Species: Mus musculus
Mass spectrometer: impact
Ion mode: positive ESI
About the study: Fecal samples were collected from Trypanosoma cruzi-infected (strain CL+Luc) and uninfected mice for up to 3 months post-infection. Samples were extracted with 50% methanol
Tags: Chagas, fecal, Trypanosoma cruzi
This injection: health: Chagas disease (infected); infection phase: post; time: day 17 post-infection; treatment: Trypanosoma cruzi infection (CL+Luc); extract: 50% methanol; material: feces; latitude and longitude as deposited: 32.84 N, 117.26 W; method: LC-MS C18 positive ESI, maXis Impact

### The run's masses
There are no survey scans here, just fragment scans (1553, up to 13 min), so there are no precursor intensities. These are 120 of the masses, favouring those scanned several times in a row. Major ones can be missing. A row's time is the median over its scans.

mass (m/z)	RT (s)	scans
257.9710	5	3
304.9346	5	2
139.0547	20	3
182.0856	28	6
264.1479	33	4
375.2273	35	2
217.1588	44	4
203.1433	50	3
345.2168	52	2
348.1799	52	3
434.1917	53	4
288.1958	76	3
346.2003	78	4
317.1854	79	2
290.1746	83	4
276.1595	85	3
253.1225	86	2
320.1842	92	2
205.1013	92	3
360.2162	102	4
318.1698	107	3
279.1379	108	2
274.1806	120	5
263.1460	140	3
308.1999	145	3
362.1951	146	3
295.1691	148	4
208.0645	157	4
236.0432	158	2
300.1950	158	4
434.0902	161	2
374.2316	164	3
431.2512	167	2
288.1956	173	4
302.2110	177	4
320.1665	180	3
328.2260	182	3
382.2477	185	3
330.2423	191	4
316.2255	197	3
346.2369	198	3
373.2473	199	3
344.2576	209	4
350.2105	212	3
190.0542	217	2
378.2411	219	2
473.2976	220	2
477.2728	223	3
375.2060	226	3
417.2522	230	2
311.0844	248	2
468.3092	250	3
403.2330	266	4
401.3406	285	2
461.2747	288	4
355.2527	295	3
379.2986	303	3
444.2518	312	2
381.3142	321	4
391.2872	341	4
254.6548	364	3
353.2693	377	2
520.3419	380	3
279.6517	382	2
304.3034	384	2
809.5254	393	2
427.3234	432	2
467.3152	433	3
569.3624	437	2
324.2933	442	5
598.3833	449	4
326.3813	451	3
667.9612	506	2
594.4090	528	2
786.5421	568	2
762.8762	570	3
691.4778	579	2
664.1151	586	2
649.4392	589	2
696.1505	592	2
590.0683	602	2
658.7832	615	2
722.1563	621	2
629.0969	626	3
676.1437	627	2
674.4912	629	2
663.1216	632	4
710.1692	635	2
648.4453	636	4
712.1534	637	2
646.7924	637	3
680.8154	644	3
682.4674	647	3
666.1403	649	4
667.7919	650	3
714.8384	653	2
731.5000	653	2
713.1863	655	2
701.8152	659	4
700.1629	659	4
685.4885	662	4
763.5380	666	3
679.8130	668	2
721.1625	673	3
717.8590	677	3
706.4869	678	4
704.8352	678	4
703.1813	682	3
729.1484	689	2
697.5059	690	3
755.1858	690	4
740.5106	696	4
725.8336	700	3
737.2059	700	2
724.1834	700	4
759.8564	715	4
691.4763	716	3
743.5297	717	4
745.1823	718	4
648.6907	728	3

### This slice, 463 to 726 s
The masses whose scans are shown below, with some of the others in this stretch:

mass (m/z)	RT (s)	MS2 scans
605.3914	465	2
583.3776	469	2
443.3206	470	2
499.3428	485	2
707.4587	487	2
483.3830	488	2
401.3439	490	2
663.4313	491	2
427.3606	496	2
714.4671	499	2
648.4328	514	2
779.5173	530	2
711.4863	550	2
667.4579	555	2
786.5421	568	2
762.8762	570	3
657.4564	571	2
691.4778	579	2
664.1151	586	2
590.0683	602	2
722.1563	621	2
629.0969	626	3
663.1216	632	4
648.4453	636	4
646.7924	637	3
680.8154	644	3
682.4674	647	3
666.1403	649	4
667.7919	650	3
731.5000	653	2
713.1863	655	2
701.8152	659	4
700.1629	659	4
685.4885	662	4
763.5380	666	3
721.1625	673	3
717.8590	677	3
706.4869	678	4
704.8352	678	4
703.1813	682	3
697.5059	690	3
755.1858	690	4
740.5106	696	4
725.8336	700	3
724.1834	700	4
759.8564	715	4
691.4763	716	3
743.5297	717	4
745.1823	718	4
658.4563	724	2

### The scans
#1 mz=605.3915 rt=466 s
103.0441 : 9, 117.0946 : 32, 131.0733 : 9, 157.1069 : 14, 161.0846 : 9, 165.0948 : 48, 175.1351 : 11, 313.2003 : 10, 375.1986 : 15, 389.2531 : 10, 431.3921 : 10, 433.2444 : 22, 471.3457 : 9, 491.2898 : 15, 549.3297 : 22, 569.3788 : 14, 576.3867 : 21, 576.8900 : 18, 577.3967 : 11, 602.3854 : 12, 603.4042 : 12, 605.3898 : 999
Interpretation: Mass differences fit CO to 577.3967, C4H8 to 549.3297. Formula: undetermined. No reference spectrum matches.

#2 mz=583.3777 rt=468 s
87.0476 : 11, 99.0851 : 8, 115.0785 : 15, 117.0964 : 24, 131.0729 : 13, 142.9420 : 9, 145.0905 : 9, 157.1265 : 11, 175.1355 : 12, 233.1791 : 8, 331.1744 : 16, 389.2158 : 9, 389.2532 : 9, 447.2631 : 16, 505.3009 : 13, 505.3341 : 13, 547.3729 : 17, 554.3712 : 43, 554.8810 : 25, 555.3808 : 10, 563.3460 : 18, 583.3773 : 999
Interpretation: Mass differences fit CO to 555.3808, C6H6 to 505.3341. Formula: undetermined. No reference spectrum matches.

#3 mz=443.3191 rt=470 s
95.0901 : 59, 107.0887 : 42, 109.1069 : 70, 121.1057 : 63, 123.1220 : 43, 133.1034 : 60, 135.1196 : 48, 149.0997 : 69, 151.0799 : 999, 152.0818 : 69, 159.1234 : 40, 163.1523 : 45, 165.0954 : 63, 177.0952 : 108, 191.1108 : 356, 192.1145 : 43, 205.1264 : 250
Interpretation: Ion formula probably C28H43O4+. A better scan would help confirm this. Much of the strong signal is not assigned to this ion.

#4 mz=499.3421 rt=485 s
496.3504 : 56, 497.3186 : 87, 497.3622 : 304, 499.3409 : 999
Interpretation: Ion formula probably C29H48NaO5+. A better scan would help confirm this.

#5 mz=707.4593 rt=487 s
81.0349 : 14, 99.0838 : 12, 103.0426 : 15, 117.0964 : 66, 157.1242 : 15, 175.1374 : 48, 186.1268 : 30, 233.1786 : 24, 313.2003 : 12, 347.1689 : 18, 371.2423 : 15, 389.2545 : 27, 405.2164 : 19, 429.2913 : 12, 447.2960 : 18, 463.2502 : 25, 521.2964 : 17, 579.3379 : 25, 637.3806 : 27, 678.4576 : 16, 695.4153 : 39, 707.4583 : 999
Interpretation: Ion formula probably C34H68NaO13+. A better scan would help confirm this.
Assigned peaks: 81.0349: C5H5O+; 157.1242: C9H17O2+; 463.2502: C20H40NaO10+; 521.2964: C23H46NaO11+; 579.3379: C26H52NaO12+; 637.3806: C29H58NaO13+ loss of C5H10; 707.4583: C34H68NaO13+ precursor

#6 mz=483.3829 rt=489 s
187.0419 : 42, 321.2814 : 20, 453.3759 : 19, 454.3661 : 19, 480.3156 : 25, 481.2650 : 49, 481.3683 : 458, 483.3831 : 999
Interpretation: Ion formula probably C30H52NaO3+. A better scan would help confirm this.

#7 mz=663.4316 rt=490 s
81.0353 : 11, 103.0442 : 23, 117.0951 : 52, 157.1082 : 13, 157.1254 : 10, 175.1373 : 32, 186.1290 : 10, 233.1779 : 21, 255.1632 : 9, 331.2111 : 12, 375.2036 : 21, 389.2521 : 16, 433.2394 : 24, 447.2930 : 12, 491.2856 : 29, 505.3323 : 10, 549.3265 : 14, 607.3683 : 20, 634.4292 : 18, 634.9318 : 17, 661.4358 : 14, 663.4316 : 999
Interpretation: Mass differences fit C4H8 to 607.3683. Formula: undetermined. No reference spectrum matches.

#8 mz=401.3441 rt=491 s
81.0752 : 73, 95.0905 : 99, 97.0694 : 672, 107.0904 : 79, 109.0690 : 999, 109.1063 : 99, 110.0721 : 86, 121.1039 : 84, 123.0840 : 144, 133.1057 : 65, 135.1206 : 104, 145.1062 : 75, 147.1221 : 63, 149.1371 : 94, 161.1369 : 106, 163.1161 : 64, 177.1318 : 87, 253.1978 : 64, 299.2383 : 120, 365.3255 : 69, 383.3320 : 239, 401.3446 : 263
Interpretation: Ion C27H45O2+, likely [M+H]+ of C27H44O2; structure open. Much of the strong signal is not assigned to this ion.

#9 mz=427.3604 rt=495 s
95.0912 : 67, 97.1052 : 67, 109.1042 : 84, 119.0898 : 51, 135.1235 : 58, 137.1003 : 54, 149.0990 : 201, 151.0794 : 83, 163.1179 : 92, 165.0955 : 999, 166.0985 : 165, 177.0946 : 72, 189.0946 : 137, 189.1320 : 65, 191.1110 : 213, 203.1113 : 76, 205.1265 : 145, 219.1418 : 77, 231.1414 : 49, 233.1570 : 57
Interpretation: Ion formula probably C29H47O2+. A better scan would help confirm this. Much of the strong signal is not assigned to this ion.

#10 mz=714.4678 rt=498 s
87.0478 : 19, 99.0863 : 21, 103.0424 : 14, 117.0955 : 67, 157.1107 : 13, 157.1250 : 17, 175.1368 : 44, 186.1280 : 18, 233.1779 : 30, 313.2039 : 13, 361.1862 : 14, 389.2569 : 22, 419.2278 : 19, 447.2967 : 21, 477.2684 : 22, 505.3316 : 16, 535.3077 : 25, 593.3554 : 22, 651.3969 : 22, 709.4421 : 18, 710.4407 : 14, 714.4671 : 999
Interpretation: Formula: undetermined. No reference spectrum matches.

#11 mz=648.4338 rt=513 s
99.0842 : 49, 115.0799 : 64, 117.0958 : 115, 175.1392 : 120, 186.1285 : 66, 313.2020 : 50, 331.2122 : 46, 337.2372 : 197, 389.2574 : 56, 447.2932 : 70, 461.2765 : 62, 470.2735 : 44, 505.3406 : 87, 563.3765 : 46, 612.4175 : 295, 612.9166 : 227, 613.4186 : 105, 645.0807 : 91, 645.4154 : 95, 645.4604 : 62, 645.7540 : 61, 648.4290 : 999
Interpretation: Ion formula probably C33H62NO11+. The call may need more than this one scan.

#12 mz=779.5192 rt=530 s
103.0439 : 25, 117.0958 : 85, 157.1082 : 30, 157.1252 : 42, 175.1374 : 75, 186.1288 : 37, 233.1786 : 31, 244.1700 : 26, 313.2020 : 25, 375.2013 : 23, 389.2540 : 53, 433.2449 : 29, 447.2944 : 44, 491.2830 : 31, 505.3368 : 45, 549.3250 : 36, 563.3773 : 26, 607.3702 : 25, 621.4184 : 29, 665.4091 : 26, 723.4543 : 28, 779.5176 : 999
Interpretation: Mass differences fit C4H8 to 723.4543. Formula: undetermined. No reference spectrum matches.

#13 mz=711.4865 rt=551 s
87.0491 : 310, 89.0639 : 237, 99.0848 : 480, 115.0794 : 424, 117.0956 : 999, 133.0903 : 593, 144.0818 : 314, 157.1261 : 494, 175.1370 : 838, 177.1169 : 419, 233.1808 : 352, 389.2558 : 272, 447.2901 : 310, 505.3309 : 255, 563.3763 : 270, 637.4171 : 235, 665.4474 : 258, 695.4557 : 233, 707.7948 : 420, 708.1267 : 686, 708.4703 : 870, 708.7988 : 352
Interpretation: Mass differences fit C2H6O to 665.4474. Formula: undetermined. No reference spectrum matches.

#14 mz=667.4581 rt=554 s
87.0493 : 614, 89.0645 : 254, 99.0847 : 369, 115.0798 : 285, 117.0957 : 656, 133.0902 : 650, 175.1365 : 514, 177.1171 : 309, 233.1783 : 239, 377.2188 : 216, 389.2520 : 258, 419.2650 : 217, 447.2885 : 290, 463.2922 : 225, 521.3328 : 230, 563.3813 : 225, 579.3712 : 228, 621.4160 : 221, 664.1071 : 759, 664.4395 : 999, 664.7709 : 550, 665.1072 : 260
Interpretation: Mass differences fit C2H6O to 621.4160. Formula: undetermined. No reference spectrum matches.

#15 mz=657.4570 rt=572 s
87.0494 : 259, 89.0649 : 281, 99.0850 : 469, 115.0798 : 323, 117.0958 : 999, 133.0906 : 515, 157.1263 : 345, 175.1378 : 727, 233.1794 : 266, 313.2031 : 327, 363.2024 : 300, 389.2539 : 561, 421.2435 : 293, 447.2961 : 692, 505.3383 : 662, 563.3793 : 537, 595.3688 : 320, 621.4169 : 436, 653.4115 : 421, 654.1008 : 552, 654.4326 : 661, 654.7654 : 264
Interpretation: Ion formula probably C34H66NaO10+. The call may need more than this one scan. Much of the strong signal is not assigned to this ion.

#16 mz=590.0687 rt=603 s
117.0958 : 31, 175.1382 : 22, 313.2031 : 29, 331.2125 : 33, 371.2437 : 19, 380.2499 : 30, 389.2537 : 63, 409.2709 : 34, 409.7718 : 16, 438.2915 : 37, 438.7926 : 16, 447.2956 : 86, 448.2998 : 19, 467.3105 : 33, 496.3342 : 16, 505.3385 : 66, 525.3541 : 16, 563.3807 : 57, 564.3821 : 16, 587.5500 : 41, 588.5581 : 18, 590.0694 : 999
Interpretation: Likely inorganic or metal-containing ion. A better scan would help confirm this.

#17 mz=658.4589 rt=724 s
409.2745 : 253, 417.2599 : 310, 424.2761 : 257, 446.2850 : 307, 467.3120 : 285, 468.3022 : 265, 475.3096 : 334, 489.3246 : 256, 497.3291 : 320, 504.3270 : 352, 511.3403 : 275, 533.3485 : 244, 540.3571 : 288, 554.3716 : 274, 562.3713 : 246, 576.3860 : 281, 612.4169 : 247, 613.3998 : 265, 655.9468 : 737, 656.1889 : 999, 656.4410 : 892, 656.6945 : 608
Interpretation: Mass differences fit C2H7N to 613.3998, C2H6O to 612.4169. Formula: undetermined. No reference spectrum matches.

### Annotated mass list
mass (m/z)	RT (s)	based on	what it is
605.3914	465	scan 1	unassigned
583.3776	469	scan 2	unassigned
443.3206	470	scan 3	tentatively C28H43O4+ (the spectrum may be mixed)
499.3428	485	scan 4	tentatively C29H48NaO5+
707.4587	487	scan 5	tentatively C34H68NaO13+, in a PEG-type series, so probably a contaminant
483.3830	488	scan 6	tentatively C30H52NaO3+
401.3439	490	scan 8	probably C27H44O2 [M+H]+ (the spectrum may be mixed)
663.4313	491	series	likely an ethoxylated polymer, one of a series with steps of C2H4O
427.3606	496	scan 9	tentatively C29H47O2+ (the spectrum may be mixed)
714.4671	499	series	likely an ethoxylated polymer, one of a series with steps of C2H4O
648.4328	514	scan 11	tentatively C33H62NO11+, in a PEG-type series, so probably a contaminant
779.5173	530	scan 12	unassigned
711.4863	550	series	likely an ethoxylated polymer, one of a series with steps of C2H4O
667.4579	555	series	likely an ethoxylated polymer, one of a series with steps of C2H4O
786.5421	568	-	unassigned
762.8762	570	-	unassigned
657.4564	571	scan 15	tentatively C34H66NaO10+ (the spectrum may be mixed), in a PEG-type series, so probably a contaminant
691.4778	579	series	likely an ethoxylated polymer, one of a series with steps of C2H4O
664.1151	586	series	likely an ethoxylated polymer, one of a series with steps of C2H4O
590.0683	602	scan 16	probably an inorganic or metal-containing ion
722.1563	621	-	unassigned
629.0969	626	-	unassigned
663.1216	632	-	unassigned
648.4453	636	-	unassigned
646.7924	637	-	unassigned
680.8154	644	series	likely an ethoxylated polymer, one of a series with steps of C2H4O
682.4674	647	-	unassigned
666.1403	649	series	likely an ethoxylated polymer, one of a series with steps of C2H4O
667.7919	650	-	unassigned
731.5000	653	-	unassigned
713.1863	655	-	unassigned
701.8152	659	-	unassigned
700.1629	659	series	likely an ethoxylated polymer, one of a series with steps of C2H4O
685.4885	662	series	likely an ethoxylated polymer, one of a series with steps of C2H4O
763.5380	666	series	likely an ethoxylated polymer, one of a series with steps of C2H4O
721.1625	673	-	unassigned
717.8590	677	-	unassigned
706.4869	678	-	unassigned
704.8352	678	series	likely an ethoxylated polymer, one of a series with steps of C2H4O
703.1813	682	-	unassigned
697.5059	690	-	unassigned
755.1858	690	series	likely an ethoxylated polymer, one of a series with steps of C2H4O
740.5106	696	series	likely an ethoxylated polymer, one of a series with steps of C2H4O
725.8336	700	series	likely an ethoxylated polymer, one of a series with steps of C2H4O
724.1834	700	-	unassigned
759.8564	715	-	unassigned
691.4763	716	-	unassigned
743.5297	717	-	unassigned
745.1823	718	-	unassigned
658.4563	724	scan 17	unassigned